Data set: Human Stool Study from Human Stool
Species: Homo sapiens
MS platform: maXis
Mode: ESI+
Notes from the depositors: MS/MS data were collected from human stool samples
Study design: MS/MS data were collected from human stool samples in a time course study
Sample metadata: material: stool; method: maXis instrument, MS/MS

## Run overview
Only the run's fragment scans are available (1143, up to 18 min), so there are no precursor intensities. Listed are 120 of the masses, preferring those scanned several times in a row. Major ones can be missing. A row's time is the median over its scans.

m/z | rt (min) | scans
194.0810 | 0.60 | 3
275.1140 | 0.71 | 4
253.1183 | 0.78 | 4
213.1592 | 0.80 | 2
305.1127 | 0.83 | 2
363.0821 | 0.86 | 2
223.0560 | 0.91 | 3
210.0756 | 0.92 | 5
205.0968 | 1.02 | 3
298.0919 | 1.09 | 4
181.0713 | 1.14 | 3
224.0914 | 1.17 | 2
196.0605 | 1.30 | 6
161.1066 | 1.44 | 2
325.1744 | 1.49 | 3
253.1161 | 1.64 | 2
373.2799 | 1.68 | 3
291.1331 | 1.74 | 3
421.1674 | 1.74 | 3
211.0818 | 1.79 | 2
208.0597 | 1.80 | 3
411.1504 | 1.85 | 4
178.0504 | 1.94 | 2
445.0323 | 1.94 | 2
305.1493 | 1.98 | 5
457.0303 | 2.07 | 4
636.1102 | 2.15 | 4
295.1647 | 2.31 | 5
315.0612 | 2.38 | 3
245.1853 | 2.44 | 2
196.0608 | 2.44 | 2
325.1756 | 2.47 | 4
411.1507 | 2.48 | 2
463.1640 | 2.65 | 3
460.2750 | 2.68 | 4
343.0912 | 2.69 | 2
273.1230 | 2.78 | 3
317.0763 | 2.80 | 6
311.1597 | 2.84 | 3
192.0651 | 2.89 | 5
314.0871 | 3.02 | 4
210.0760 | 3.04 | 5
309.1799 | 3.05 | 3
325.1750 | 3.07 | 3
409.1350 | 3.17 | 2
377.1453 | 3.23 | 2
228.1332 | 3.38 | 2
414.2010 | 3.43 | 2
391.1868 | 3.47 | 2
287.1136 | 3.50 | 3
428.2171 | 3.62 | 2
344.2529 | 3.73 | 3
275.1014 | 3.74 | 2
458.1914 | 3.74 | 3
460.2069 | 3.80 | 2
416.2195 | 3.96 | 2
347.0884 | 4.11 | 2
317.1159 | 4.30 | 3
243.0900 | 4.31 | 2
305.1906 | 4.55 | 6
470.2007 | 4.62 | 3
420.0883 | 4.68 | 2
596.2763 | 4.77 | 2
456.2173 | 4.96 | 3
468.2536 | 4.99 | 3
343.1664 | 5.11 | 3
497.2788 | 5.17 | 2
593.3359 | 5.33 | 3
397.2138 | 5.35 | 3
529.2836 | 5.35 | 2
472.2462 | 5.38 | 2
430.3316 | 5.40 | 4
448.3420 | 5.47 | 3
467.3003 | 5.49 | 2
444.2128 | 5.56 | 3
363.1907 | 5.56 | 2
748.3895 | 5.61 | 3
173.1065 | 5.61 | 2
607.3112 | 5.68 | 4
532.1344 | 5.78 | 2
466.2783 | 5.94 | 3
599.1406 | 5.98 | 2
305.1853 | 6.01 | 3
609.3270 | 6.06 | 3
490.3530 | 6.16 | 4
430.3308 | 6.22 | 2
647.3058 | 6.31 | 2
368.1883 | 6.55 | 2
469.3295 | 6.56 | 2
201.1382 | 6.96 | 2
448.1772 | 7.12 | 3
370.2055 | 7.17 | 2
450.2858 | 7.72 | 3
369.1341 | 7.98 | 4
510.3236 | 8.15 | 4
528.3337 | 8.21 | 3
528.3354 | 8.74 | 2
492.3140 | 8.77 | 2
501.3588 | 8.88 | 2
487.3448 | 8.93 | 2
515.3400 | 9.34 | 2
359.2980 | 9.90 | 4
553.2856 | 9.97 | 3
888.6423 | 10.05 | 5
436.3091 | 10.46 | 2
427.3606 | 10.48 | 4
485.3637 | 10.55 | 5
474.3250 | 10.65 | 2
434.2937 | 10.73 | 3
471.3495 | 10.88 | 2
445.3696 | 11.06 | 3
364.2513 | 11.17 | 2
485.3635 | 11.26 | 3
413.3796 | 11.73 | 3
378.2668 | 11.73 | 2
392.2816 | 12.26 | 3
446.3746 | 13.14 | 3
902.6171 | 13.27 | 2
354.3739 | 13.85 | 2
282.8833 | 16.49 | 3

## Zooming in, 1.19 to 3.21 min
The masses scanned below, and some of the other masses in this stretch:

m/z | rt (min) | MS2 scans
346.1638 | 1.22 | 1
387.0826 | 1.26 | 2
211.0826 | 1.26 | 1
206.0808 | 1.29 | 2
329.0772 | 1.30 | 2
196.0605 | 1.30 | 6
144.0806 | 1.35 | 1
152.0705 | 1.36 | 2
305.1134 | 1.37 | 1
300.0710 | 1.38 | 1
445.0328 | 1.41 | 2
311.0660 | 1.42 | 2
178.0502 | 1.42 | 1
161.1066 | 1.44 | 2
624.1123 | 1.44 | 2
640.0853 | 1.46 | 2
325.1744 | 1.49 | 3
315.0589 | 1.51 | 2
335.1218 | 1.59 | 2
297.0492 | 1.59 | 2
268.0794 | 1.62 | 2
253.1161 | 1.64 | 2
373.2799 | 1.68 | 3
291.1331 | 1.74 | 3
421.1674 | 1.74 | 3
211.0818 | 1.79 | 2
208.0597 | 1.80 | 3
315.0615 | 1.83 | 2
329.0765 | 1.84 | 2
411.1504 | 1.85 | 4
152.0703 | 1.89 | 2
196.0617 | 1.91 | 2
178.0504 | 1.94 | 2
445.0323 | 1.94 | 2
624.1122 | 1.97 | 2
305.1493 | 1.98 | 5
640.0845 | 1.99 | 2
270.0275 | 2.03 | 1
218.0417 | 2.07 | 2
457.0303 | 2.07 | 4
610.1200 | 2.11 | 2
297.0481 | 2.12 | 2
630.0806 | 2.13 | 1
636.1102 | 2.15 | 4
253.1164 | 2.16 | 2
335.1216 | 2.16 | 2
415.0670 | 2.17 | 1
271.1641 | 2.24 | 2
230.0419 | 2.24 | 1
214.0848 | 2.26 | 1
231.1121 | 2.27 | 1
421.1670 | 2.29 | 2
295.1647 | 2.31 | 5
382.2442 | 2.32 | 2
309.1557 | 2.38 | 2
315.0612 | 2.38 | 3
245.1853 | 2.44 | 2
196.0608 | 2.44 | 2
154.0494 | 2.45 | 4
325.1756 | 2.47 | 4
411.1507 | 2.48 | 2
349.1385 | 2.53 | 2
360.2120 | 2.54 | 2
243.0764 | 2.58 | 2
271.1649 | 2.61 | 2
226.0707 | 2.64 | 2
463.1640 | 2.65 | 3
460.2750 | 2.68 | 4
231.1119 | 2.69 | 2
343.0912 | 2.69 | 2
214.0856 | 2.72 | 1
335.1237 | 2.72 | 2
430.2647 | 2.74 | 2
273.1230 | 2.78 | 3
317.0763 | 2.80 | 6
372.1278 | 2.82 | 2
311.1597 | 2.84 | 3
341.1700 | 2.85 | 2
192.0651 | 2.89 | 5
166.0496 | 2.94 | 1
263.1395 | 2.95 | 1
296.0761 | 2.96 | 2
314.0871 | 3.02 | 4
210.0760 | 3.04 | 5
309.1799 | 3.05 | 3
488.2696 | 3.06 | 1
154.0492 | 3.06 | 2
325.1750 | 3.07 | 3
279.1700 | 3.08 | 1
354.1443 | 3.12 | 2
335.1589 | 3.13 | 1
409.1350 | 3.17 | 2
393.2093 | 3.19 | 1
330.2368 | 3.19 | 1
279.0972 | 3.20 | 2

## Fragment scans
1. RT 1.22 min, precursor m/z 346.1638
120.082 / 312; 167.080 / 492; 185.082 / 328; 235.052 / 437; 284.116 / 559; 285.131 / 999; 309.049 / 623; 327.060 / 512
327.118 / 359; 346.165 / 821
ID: Ion formula probably C19H24NO5+. This scan alone may not settle the call. Some main peaks are unassigned, so the spectrum may be mixed.

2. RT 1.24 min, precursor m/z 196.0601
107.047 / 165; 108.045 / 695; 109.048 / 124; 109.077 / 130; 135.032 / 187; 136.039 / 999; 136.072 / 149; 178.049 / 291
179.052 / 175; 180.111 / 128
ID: The ion is C9H10NO4+. (p = 1.00).
Structure candidates for C9H9NO4 [M+H]+, most likely first: N-Acetyl Mesalazine, CC(=O)Nc1ccc(O)c(C(=O)O)c1 (0.35); 4-acetamidosalicylic acid, CC(=O)Nc1ccc(C(=O)O)c(O)c1 (0.04); not listed (0.61)
Peak assignments: 108.045 = C6H6NO+ loss of C3H4O3; 136.039 = C7H6NO2+ loss of C2H4O2; 178.049 = C9H8NO3+ loss of H2O

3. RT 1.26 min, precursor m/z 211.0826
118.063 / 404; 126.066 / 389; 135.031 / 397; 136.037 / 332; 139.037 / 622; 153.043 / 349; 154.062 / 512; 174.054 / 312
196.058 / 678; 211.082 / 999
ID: Tentatively 1,3,7-trimethyluric acid, Cn1c(=O)c2c(nc(O)n2C)n(C)c1=O (C8H10N4O3, [M+H]+). (p = 0.58).
Structure candidates for C8H10N4O3 [M+H]+, most likely first: 1,3,7-trimethyluric acid, Cn1c(=O)c2c(nc(O)n2C)n(C)c1=O (0.58); 1,3,9-trimethyluric acid, Cn1c(=O)c2[nH]c(=O)n(C)c2n(C)c1=O (0.04); not listed (0.38)
Peak assignments: 126.066 = C5H8N3O+ loss of C3H3NO2; 135.031 = C5H3N4O+ loss of C3H8O2; 211.082 = precursor

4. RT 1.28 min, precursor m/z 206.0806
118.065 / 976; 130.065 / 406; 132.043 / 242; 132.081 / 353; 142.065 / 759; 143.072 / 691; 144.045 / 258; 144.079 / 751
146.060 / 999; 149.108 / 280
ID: Tentatively Indolelactic acid, O=C(O)C(O)Cc1c[nH]c2ccccc12 (C11H11NO3, [M+H]+). (p = 0.57).
Structure candidates for C11H11NO3 [M+H]+, most likely first: Indolelactic acid, O=C(O)C(O)Cc1c[nH]c2ccccc12 (0.57); not listed (0.43)
Peak assignments: 118.065 = C8H8N+ loss of C3H4O3; 130.065 = C9H8N+ loss of C2H4O3; 132.043 = C8H6NO+ loss of C3H6O2; 132.081 = C9H10N+ loss of C2H2O3; 142.065 = C10H8N+ loss of CH2O2 + H2O; 144.045 = C9H6NO+ loss of C2H6O2; 146.060 = C9H8NO+ loss of C2H4O2

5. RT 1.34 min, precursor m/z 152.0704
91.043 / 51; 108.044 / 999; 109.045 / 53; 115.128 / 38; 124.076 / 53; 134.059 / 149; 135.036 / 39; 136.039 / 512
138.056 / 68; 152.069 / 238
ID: The ion is C8H10NO2+. (p = 1.00).
Peak assignments: 108.044 = C6H6NO+ loss of C2H4O; 124.076 = C7H10NO+ loss of CO; 134.059 = C8H8NO+ loss of H2O; 136.039 = C7H6NO2+ loss of CH4; 138.056 = C7H8NO2+ loss of CH2; 152.069 = precursor

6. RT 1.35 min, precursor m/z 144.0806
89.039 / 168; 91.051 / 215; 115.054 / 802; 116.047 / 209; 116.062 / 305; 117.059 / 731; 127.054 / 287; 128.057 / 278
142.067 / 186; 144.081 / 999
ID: The ion is C10H10N+. (p = 0.92).
Peak assignments: 89.039 = C7H5+ loss of C3H5N; 115.054 = C9H7+ loss of CH3N; 127.054 = C10H7+ loss of NH3; 144.081 = precursor

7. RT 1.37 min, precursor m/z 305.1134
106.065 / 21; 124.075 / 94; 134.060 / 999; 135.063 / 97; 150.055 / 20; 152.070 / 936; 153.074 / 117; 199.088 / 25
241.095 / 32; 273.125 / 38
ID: Ion C15H17N2O5+, likely [M+H]+ of C15H16N2O5; structure open. (p = 0.95). Likely class: Pyridines and derivatives.
Peak assignments: 124.075 = C7H10NO+; 134.060 = C8H8NO+; 152.070 = C8H10NO2+

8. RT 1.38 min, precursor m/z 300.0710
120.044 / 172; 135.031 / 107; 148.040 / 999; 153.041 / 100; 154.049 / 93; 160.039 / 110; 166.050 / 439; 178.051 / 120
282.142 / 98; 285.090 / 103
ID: Ion formula probably C12H14NO8+. This scan alone may not settle the call. (p = 0.71).
Structure candidates for C12H13NO8 [M+H]+, most likely first: 2-(4,5-dimethoxy-2-nitrophenyl)butanedioic acid, COc1cc(C(CC(=O)O)C(=O)O)c([N+](=O)[O-])cc1OC (0.24); COc1cc(COCC(=O)C(=O)O)c([N+](=O)[O-])cc1OC (in silico) (0.03); not listed (0.73)
Peak assignments: 120.044 = C7H6NO+; 148.040 = C8H6NO2+; 154.049 = C7H8NO3+; 160.039 = C9H6NO2+; 166.050 = C8H8NO3+; 178.051 = C9H8NO3+

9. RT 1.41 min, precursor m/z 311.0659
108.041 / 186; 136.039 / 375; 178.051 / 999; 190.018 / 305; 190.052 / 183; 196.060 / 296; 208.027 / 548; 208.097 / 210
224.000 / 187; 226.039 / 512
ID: Ion formula probably C16H11N2O5+. This ion alone may not settle the call.

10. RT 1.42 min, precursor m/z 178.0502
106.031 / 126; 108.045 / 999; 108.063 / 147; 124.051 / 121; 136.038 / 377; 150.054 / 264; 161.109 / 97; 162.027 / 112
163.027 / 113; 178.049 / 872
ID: Ion formula probably C9H8NO3+. (p = 0.86).
Structure candidates for C9H9NO4 [M+H-H2O]+, most likely first: N-Acetyl Mesalazine, CC(=O)Nc1ccc(O)c(C(=O)O)c1 (0.21); not listed (0.79)
Peak assignments: 106.031 = C6H4NO+ loss of C3H4O2; 108.045 = C6H6NO+ loss of C3H2O2; 136.038 = C7H6NO2+ loss of C2H2O; 150.054 = C8H8NO2+ loss of CO; 178.049 = precursor

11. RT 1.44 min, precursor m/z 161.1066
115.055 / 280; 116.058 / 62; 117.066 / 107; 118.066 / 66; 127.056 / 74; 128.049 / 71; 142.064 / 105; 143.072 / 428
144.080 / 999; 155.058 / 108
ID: Tentatively Tryptamine, NCCc1c[nH]c2ccccc12 (C10H12N2, [M+H]+). This scan alone may not settle the call. (p = 0.69).
Structure candidates for C10H12N2 [M+H]+, most likely first: Tryptamine, NCCc1c[nH]c2ccccc12 (0.69); not listed (0.31)
Peak assignments: 115.055 = C9H7+ loss of CH6N2; 118.066 = C8H8N+ loss of C2H5N; 144.080 = C10H10N+ loss of NH3

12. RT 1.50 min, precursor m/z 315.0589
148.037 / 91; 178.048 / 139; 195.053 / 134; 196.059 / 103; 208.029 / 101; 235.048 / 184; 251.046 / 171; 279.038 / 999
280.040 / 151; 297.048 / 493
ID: Ion C15H11N2O6+, likely [M+H]+ of C15H10N2O6; structure open. This scan alone may not settle the call. (p = 0.73).
Peak assignments: 148.037 = C8H6NO2+; 178.048 = C9H8NO3+; 195.053 = C12H7N2O+; 297.048 = C15H9N2O5+ loss of H2O

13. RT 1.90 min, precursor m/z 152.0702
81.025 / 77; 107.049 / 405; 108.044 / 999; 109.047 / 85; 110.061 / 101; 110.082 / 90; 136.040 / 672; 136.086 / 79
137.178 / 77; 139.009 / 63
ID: The ion is C8H10NO2+. (p = 1.00).
Peak assignments: 107.049 = C7H7O+ loss of CH3NO; 108.044 = C6H6NO+ loss of C2H4O; 110.061 = C6H8NO+ loss of C2H2O; 136.040 = C7H6NO2+ loss of CH4

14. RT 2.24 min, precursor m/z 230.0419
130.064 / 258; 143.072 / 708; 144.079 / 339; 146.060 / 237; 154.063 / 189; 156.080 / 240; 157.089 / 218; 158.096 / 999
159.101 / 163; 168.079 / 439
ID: The ion is C10H9NNaO4+. This ion alone may not settle the call. Some main peaks are unassigned, so the spectrum may be mixed.

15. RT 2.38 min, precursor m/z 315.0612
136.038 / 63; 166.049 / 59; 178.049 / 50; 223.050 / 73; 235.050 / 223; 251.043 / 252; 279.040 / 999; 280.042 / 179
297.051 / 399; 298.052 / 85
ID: Ion C15H11N2O6+, likely [M+H]+ of C15H10N2O6; structure open. (p = 0.97).
Peak assignments: 136.038 = C7H6NO2+; 178.049 = C9H8NO3+; 223.050 = C13H7N2O2+ loss of C2H4O4; 297.051 = C15H9N2O5+ loss of H2O

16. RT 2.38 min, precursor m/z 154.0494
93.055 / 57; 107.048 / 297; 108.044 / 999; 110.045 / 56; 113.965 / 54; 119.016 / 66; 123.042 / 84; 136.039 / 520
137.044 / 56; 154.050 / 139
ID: Ion C7H8NO3+, likely [M+H]+ of C7H7NO3; structure open. (p = 0.96).
Structure candidates for C7H7NO3 [M+H]+, most likely first: 5-Aminosalicylic acid, Nc1ccc(O)c(C(=O)O)c1 (0.17); O=C1C=CC(CO)=CC1=NO (0.09); 2-Amino-5-hydroxybenzoic acid, Nc1ccc(O)cc1C(=O)O (0.09); 3-Hydroxyanthranilic acid, Nc1c(O)cccc1C(=O)O (0.07); 4-methyl-2-nitrophenol, Cc1ccc(O)c([N+](=O)[O-])c1 (0.06); not listed (0.52)
Peak assignments: 108.044 = C6H6NO+ loss of CH2O2; 136.039 = C7H6NO2+ loss of H2O; 154.050 = precursor

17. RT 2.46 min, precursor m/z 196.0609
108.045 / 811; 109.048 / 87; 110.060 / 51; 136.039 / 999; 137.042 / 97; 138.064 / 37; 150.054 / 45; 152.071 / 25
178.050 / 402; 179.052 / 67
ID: N-Acetyl Mesalazine, CC(=O)Nc1ccc(O)c(C(=O)O)c1 or a close isomer (C9H9NO4, [M+H]+). (p = 0.95). Likely class: Benzene and substituted derivatives.
Structure candidates for C9H9NO4 [M+H]+, most likely first: N-Acetyl Mesalazine, CC(=O)Nc1ccc(O)c(C(=O)O)c1 (0.49); not listed (0.51)
Peak assignments: 108.045 = C6H6NO+ loss of C3H4O3; 110.060 = C6H8NO+ loss of C3H2O3; 136.039 = C7H6NO2+ loss of C2H4O2; 150.054 = C8H8NO2+ loss of CH2O2; 178.050 = C9H8NO3+ loss of H2O

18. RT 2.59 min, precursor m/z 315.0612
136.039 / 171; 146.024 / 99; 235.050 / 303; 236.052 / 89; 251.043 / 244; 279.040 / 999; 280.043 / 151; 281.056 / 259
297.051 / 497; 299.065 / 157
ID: Ion C15H11N2O6+, likely [M+H]+ of C15H10N2O6; structure open. (p = 0.94).
Peak assignments: 136.039 = C7H6NO2+; 297.051 = C15H9N2O5+ loss of H2O

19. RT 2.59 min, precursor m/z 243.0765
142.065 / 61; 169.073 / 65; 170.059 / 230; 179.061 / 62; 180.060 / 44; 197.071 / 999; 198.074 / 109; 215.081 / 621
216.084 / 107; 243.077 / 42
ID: Ion C13H11N2O3+, likely [M+H]+ of C13H10N2O3; structure open. (p = 0.98).
Structure candidates for C13H10N2O3 [M+H]+, most likely first: Cc1nc(C(=O)O)cc2c1[nH]c1ccc(O)cc12 (in silico) (0.08); 5-(6-hydroxy-1H-indol-3-yl)-1H-pyrrole-2-carboxylic acid, O=C(O)c1ccc(-c2c[nH]c3cc(O)ccc23)[nH]1 (0.04); Cc1nc(C(=O)O)cc2c1[nH]c1cc(O)ccc12 (in silico) (0.03); 5-(4-hydroxy-1H-indol-3-yl)-1H-pyrrole-2-carboxylic acid, O=C(O)c1ccc(-c2c[nH]c3cccc(O)c23)[nH]1 (0.03); not listed (0.82)
Peak assignments: 142.065 = C10H8N+; 170.059 = C11H8NO+ loss of C2H3NO2; 179.061 = C12H7N2+ loss of CH2O2 + H2O; 197.071 = C12H9N2O+ loss of CH2O2; 215.081 = C12H11N2O2+ loss of CO; 243.077 = precursor

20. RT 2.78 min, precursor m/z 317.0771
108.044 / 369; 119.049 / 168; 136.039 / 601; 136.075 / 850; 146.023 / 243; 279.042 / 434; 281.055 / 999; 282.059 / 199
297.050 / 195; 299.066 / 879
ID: Ion C15H13N2O6+, likely [M+H]+ of C15H12N2O6; structure open. (p = 0.91). Likely class: Benzene and substituted derivatives.
Peak assignments: 108.044 = C6H6NO+; 119.049 = C8H7O+; 136.039 = C7H6NO2+; 281.055 = C15H9N2O4+ loss of 2 H2O; 299.066 = C15H11N2O5+ loss of H2O

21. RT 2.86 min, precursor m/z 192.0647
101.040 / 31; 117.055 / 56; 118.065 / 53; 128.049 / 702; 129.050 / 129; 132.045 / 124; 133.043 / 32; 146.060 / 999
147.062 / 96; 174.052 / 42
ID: [M+H]+ of C10H9NO3, probably (2-oxo-2,3-dihydro-1H-indol-3-yl)acetic acid, O=C(O)CC1C(O)=Nc2ccccc21. (p = 0.86). Likely class: Indoles and derivatives.
Structure candidates for C10H9NO3 [M+H]+, most likely first: (2-oxo-2,3-dihydro-1H-indol-3-yl)acetic acid, O=C(O)CC1C(O)=Nc2ccccc21 (0.86); not listed (0.14)
Peak assignments: 118.065 = C8H8N+ loss of C2H2O3; 128.049 = C9H6N+ loss of CH2O2 + H2O; 132.045 = C8H6NO+ (piece *C1C(O)=Nc2ccccc21); 146.060 = C9H8NO+ loss of CH2O2

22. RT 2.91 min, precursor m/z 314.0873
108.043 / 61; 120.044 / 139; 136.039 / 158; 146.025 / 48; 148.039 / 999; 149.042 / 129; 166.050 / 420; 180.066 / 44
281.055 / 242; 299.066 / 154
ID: Ion C13H16NO8+, likely [M+H]+ of C13H15NO8; structure open. (p = 0.97).
Structure candidates for C13H15NO8 [M+H]+, most likely first: CC(O)(CC(Nc1cc(C(=O)O)ccc1O)C(=O)O)C(=O)O (0.17); O=CC(O)C(O)C(O)C(=O)CNc1c(O)cccc1C(=O)O (in silico) (0.03); not listed (0.80)
Peak assignments: 108.043 = C6H6NO+; 120.044 = C7H6NO+; 136.039 = C7H6NO2+; 148.039 = C8H6NO2+; 166.050 = C8H8NO3+; 180.066 = C9H10NO3+

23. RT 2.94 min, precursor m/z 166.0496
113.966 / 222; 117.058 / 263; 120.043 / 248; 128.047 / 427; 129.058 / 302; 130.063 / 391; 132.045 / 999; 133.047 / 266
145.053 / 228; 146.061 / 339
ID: Ion formula probably C8H8NO3+. Some main peaks are unassigned, so the spectrum may be mixed.

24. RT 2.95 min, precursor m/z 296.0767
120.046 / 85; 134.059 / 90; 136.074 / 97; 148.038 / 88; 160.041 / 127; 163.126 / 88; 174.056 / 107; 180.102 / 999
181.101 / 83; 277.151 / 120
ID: The ion is C13H14NO7+. This ion alone may not settle the call. (p = 0.92).
Peak assignments: 120.046 = C7H6NO+; 134.059 = C8H8NO+; 136.074 = C8H10NO+; 148.038 = C8H6NO2+; 160.041 = C9H6NO2+; 174.056 = C10H8NO2+; 180.102 = C10H14NO2+

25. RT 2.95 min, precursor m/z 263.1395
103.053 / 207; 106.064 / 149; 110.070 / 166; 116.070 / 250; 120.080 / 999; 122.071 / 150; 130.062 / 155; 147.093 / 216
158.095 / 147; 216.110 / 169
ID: Ion formula probably C14H19N2O3+. (p = 0.59).
Peak assignments: 103.053 = C8H7+; 106.064 = C7H8N+; 116.070 = C5H10NO2+; 120.080 = C8H10N+; 147.093 = C9H11N2+; 158.095 = C11H12N+

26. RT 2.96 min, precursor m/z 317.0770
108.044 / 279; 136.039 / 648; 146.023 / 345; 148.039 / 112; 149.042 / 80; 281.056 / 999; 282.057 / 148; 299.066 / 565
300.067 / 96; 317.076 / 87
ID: Ion C15H13N2O6+, likely [M+H]+ of C15H12N2O6; structure open. (p = 0.99). Likely class: Benzene and substituted derivatives.
Peak assignments: 108.044 = C6H6NO+; 136.039 = C7H6NO2+; 148.039 = C8H6NO2+; 281.056 = C15H9N2O4+ loss of 2 H2O; 299.066 = C15H11N2O5+ loss of H2O; 317.076 = precursor

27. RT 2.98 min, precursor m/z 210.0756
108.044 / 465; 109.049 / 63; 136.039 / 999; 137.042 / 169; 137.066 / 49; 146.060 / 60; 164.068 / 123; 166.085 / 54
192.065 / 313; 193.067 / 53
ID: [M+H]+ of C10H11NO4, probably 2-hydroxy-5-(propanoylamino)benzoic acid, CCC(=O)Nc1ccc(O)c(C(=O)O)c1. (p = 0.76). Likely class: Benzene and substituted derivatives.
Structure candidates for C10H11NO4 [M+H]+, most likely first: 2-hydroxy-5-(propanoylamino)benzoic acid, CCC(=O)Nc1ccc(O)c(C(=O)O)c1 (0.76); not listed (0.24)
Peak assignments: 108.044 = C6H6NO+; 136.039 = C7H6NO2+ loss of C3H6O2; 146.060 = C9H8NO+ loss of CH2O2 + H2O; 166.085 = C9H12NO2+ loss of CO2; 192.065 = C10H10NO3+ loss of H2O

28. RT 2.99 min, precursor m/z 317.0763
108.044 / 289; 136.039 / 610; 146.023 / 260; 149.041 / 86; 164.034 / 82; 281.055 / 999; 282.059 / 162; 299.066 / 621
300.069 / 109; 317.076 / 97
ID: Ion C15H13N2O6+, likely [M+H]+ of C15H12N2O6; structure open. (p = 0.99). Likely class: Benzene and substituted derivatives.
Peak assignments: 108.044 = C6H6NO+; 136.039 = C7H6NO2+; 164.034 = C8H6NO3+; 281.055 = C15H9N2O4+ loss of 2 H2O; 299.066 = C15H11N2O5+ loss of H2O; 317.076 = precursor

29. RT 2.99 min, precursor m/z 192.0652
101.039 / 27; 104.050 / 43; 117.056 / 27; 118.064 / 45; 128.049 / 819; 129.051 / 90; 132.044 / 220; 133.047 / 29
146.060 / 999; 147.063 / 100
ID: [M+H]+ of C10H9NO3; a weak lead is (2-oxo-2,3-dihydro-1H-indol-3-yl)acetic acid, O=C(O)CC1C(O)=Nc2ccccc21 or something close to it. This scan alone may not settle the call. (p = 0.52).
Structure candidates for C10H9NO3 [M+H]+, most likely first: (2-oxo-2,3-dihydro-1H-indol-3-yl)acetic acid, O=C(O)CC1C(O)=Nc2ccccc21 (0.47); not listed (0.53)
Peak assignments: 104.050 = C7H6N+ loss of C3H4O3; 118.064 = C8H8N+ loss of C2H2O3; 128.049 = C9H6N+ loss of CH2O2 + H2O; 132.044 = C8H6NO+ loss of C2H4O2; 146.060 = C9H8NO+ loss of CH2O2

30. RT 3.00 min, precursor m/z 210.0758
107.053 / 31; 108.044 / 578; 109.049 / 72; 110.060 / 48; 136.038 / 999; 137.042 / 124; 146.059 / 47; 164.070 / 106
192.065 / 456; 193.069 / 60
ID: [M+H]+ of C10H11NO4, probably 2-hydroxy-5-(propanoylamino)benzoic acid, CCC(=O)Nc1ccc(O)c(C(=O)O)c1. (p = 0.77). Likely class: Benzene and substituted derivatives.
Structure candidates for C10H11NO4 [M+H]+, most likely first: 2-hydroxy-5-(propanoylamino)benzoic acid, CCC(=O)Nc1ccc(O)c(C(=O)O)c1 (0.77); not listed (0.23)
Peak assignments: 108.044 = C6H6NO+; 110.060 = C6H8NO+; 136.038 = C7H6NO2+ loss of C3H6O2; 146.059 = C9H8NO+ loss of CH2O2 + H2O; 164.070 = C9H10NO2+ loss of CH2O2; 192.065 = C10H10NO3+ loss of H2O

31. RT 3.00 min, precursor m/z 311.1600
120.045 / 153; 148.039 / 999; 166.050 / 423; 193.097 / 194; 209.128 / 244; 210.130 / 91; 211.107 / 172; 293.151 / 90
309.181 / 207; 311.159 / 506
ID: Ion formula probably C15H23N2O5+. (p = 0.64).
Peak assignments: 120.045 = C7H6NO+; 148.039 = C8H6NO2+; 166.050 = C8H8NO3+; 193.097 = C10H13N2O2+; 209.128 = C11H17N2O2+; 211.107 = C10H15N2O3+; 293.151 = C15H21N2O4+ loss of H2O; 311.159 = precursor

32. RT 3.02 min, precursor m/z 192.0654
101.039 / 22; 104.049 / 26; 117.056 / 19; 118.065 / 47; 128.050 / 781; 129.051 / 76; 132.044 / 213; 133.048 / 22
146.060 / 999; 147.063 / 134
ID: [M+H]+ of C10H9NO3, probably (2-oxo-2,3-dihydro-1H-indol-3-yl)acetic acid, O=C(O)CC1C(O)=Nc2ccccc21. (p = 0.75). Likely class: Indoles and derivatives. This scan alone may not settle the call.
Structure candidates for C10H9NO3 [M+H]+, most likely first: (2-oxo-2,3-dihydro-1H-indol-3-yl)acetic acid, O=C(O)CC1C(O)=Nc2ccccc21 (0.75); not listed (0.25)
Peak assignments: 118.065 = C8H8N+ loss of C2H2O3; 128.050 = C9H6N+ loss of CH2O2 + H2O; 132.044 = C8H6NO+ (piece *C1C(O)=Nc2ccccc21); 146.060 = C9H8NO+ loss of CH2O2

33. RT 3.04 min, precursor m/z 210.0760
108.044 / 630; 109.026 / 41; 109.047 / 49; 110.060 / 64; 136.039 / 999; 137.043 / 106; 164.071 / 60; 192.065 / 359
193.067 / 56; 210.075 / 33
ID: [M+H]+ of C10H11NO4, probably 2-hydroxy-5-(propanoylamino)benzoic acid, CCC(=O)Nc1ccc(O)c(C(=O)O)c1. (p = 0.79). Likely class: Benzene and substituted derivatives.
Structure candidates for C10H11NO4 [M+H]+, most likely first: 2-hydroxy-5-(propanoylamino)benzoic acid, CCC(=O)Nc1ccc(O)c(C(=O)O)c1 (0.79); not listed (0.21)
Peak assignments: 108.044 = C6H6NO+; 110.060 = C6H8NO+; 136.039 = C7H6NO2+ loss of C3H6O2; 164.071 = C9H10NO2+ loss of CH2O2; 192.065 = C10H10NO3+ loss of H2O; 210.075 = precursor

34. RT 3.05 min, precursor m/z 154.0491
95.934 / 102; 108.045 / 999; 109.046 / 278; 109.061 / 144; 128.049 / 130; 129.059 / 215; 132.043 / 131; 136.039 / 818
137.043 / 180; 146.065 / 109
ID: Ion C7H8NO3+, likely [M+H]+ of C7H7NO3; structure open. (p = 0.90).
Structure candidates for C7H7NO3 [M+H]+, most likely first: 3-Hydroxyanthranilic acid, Nc1c(O)cccc1C(=O)O (0.07); 3-hydroxy-2-methylidene-1H-pyridine-4-carboxylic acid, C=C1NC=CC(C(=O)O)=C1O (0.03); not listed (0.90)
Peak assignments: 108.045 = C6H6NO+ loss of CH2O2; 136.039 = C7H6NO2+ loss of H2O

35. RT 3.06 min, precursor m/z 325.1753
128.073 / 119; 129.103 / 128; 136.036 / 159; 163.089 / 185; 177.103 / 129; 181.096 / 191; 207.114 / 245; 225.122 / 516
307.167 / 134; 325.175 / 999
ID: Ion C16H25N2O5+, likely [M+H]+ of C16H24N2O5; structure open. This scan alone may not settle the call. (p = 0.70).
Peak assignments: 129.103 = C6H13N2O+; 177.103 = C10H13N2O+; 181.096 = C9H13N2O2+; 207.114 = C11H15N2O2+; 225.122 = C11H17N2O3+; 307.167 = C16H23N2O4+ loss of H2O; 325.175 = precursor

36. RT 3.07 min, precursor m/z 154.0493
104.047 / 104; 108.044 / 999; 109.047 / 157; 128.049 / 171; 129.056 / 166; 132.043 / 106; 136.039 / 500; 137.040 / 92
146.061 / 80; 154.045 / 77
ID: Ion C7H8NO3+, likely [M+H]+ of C7H7NO3; structure open. (p = 0.90).
Structure candidates for C7H7NO3 [M+H]+, most likely first: 3-Hydroxyanthranilic acid, Nc1c(O)cccc1C(=O)O (0.06); O=C1C=CC(CO)=CC1=NO (0.04); not listed (0.90)
Peak assignments: 108.044 = C6H6NO+ loss of CH2O2; 136.039 = C7H6NO2+ loss of H2O

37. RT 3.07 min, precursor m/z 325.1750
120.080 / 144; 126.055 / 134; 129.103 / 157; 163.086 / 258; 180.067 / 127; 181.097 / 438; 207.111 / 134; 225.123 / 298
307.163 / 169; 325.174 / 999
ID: Ion formula probably C16H25N2O5+. This scan alone may not settle the call. (p = 0.73).
Peak assignments: 120.080 = C8H10N+; 126.055 = C6H8NO2+; 129.103 = C6H13N2O+; 163.086 = C9H11N2O+; 180.067 = C9H10NO3+; 181.097 = C9H13N2O2+; 207.111 = C11H15N2O2+; 225.123 = C11H17N2O3+; 307.163 = C16H23N2O4+ loss of H2O; 325.174 = precursor

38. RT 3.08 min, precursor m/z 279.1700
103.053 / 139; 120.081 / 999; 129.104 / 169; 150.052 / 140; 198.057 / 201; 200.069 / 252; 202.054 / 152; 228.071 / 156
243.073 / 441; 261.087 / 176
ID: Ion formula probably C15H23N2O3+. This scan alone may not settle the call. Some main peaks are unassigned, so the spectrum may be mixed.

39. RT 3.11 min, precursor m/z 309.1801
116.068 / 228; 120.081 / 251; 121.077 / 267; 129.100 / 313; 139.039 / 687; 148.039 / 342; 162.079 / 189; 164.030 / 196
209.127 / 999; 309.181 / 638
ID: Ion formula probably C16H25N2O4+. (p = 0.58).
Structure candidates for C16H24N2O4 [M+H]+, most likely first: CON(C)C(=O)C(Cc1ccccc1)NC(=O)OC(C)(C)C (0.38); CN(C)c1ccc(CC(NC(=O)OC(C)(C)C)C(=O)O)cc1 (0.05); not listed (0.57)
Peak assignments: 120.081 = C8H10N+; 121.077 = C7H9N2+; 139.039 = C7H7O3+; 148.039 = C8H6NO2+; 209.127 = C11H17N2O2+; 309.181 = precursor

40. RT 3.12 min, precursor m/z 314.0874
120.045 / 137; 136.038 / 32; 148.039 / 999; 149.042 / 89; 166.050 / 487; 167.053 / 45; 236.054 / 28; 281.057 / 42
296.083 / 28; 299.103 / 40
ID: Ion C13H16NO8+, likely [M+H]+ of C13H15NO8; structure open. (p = 0.98).
Peak assignments: 120.045 = C7H6NO+; 148.039 = C8H6NO2+; 166.050 = C8H8NO3+

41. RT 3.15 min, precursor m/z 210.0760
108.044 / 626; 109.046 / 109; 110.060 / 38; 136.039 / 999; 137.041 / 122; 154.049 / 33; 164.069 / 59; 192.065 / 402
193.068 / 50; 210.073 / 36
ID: [M+H]+ of C10H11NO4, probably 2-hydroxy-5-(propanoylamino)benzoic acid, CCC(=O)Nc1ccc(O)c(C(=O)O)c1. (p = 0.79). Likely class: Benzene and substituted derivatives.
Structure candidates for C10H11NO4 [M+H]+, most likely first: 2-hydroxy-5-(propanoylamino)benzoic acid, CCC(=O)Nc1ccc(O)c(C(=O)O)c1 (0.79); not listed (0.21)
Peak assignments: 108.044 = C6H6NO+; 136.039 = C7H6NO2+ loss of C3H6O2; 164.069 = C9H10NO2+ loss of CH2O2; 192.065 = C10H10NO3+ loss of H2O

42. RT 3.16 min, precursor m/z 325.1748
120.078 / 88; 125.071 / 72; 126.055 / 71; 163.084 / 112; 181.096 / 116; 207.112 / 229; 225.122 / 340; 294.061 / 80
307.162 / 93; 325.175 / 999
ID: Ion formula probably C16H25N2O5+. This scan alone may not settle the call. (p = 0.73).
Peak assignments: 125.071 = C6H9N2O+; 126.055 = C6H8NO2+; 181.096 = C9H13N2O2+; 207.112 = C11H15N2O2+; 225.122 = C11H17N2O3+; 307.162 = C16H23N2O4+ loss of H2O; 325.175 = precursor

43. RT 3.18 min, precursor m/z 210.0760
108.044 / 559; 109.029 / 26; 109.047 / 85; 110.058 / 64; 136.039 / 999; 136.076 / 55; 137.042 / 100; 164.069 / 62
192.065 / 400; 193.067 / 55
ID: [M+H]+ of C10H11NO4, probably 2-hydroxy-5-(propanoylamino)benzoic acid, CCC(=O)Nc1ccc(O)c(C(=O)O)c1. (p = 0.79). Likely class: Benzene and substituted derivatives.
Structure candidates for C10H11NO4 [M+H]+, most likely first: 2-hydroxy-5-(propanoylamino)benzoic acid, CCC(=O)Nc1ccc(O)c(C(=O)O)c1 (0.79); not listed (0.21)
Peak assignments: 108.044 = C6H6NO+; 110.058 = C6H8NO+; 136.039 = C7H6NO2+ loss of C3H6O2; 136.076 = C8H10NO+ loss of C2H2O3; 164.069 = C9H10NO2+ loss of CH2O2; 192.065 = C10H10NO3+ loss of H2O

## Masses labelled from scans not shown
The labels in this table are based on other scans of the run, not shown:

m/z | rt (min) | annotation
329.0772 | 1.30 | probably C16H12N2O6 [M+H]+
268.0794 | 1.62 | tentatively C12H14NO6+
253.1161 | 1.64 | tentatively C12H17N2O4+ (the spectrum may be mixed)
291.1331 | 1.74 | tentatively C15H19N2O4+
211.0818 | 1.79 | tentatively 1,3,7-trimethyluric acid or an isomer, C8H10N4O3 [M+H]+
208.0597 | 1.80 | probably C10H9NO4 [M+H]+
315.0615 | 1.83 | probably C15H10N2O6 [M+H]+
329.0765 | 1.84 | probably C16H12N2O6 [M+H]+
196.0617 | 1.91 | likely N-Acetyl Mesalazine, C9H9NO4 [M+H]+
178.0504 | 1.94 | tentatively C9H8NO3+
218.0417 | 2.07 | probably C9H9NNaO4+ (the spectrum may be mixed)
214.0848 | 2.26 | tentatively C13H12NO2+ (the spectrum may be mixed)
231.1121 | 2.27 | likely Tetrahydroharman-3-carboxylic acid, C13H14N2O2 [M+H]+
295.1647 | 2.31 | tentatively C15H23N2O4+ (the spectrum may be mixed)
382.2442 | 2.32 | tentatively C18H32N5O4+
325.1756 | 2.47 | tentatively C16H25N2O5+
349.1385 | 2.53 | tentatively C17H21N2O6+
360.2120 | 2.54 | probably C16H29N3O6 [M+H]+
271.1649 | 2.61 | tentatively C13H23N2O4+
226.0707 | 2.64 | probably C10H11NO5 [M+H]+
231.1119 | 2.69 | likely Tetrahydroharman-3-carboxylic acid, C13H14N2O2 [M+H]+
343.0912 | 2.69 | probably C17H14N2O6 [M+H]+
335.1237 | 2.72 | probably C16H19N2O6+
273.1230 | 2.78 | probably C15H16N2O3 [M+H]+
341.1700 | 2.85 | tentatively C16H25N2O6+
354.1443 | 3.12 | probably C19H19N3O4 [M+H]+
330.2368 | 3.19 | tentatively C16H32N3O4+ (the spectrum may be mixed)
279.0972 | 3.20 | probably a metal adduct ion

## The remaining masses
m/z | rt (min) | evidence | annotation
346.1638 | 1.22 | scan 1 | tentatively C19H24NO5+ (the spectrum may be mixed)
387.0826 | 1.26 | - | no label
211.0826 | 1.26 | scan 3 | tentatively 1,3,7-trimethyluric acid, C8H10N4O3 [M+H]+
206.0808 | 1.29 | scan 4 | tentatively Indolelactic acid, C11H11NO3 [M+H]+
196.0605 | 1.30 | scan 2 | C9H10NO4+
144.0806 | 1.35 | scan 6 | C10H10N+
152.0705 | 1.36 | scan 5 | C8H10NO2+
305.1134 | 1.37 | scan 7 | probably C15H16N2O5 [M+H]+
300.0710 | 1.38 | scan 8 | tentatively C12H14NO8+
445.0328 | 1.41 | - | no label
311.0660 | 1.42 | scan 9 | tentatively C16H11N2O5+
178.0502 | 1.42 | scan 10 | tentatively C9H8NO3+
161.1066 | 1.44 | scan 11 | tentatively Tryptamine, C10H12N2 [M+H]+
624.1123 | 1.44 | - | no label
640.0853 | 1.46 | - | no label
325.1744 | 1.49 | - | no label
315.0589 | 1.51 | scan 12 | probably C15H10N2O6 [M+H]+
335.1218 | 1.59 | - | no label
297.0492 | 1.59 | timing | probably [M+H-H2O]+ of the molecule that gives 315.0589 (C15H10N2O6)
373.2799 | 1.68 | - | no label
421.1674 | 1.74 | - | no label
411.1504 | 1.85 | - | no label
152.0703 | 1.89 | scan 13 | C8H10NO2+
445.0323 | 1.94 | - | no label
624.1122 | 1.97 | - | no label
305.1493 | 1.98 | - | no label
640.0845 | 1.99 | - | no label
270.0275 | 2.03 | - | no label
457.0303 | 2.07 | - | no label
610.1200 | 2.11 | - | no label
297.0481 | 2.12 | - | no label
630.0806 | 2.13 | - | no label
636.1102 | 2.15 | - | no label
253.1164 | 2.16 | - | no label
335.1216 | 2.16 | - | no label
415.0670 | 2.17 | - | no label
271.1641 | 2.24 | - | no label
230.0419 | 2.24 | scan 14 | probably C10H9NNaO4+ (the spectrum may be mixed)
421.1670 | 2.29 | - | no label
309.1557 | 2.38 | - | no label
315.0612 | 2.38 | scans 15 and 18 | probably C15H10N2O6 [M+H]+
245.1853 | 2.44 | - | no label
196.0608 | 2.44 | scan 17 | N-Acetyl Mesalazine or an isomer, C9H9NO4 [M+H]+
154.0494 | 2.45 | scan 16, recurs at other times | probably C7H7NO3 [M+H]+ (perhaps background, or a peak's tail)
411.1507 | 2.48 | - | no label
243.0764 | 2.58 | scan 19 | probably C13H10N2O3 [M+H]+
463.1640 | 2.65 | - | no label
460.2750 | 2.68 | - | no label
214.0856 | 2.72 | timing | probably [M+H-NH3]+ of the molecule that gives 231.1119 (likely Tetrahydroharman-3-carboxylic acid)
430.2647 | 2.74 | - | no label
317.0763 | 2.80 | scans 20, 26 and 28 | probably C15H12N2O6 [M+H]+
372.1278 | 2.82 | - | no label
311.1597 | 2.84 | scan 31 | tentatively C15H23N2O5+
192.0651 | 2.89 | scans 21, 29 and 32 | likely (2-oxo-2,3-dihydro-1H-indol-3-yl)acetic acid, C10H9NO3 [M+H]+
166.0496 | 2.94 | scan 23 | tentatively C8H8NO3+ (the spectrum may be mixed)
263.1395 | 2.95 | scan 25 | tentatively C14H19N2O3+
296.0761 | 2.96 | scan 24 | probably C13H14NO7+
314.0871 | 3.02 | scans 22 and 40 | probably C13H15NO8 [M+H]+
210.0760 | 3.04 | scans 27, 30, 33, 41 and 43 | likely 2-hydroxy-5-(propanoylamino)benzoic acid, C10H11NO4 [M+H]+
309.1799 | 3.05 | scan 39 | tentatively C16H25N2O4+
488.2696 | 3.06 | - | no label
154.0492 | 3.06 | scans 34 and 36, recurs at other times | probably C7H7NO3 [M+H]+ (perhaps background, or a peak's tail)
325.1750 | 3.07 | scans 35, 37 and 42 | probably C16H24N2O5 [M+H]+
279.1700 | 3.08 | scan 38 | tentatively C15H23N2O3+ (the spectrum may be mixed)
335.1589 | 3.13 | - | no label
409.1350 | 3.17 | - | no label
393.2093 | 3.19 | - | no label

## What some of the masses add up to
- At 1.51 min, 2 masses probably come from one molecule, C15H10N2O6: 315.0589 [M+H]+ and 297.0492 [M+H-H2O]+.
- At 2.69 min, 2 masses probably come from one molecule, likely Tetrahydroharman-3-carboxylic acid (C13H14N2O2): 231.1119 [M+H]+ and 214.0856 [M+H-NH3]+.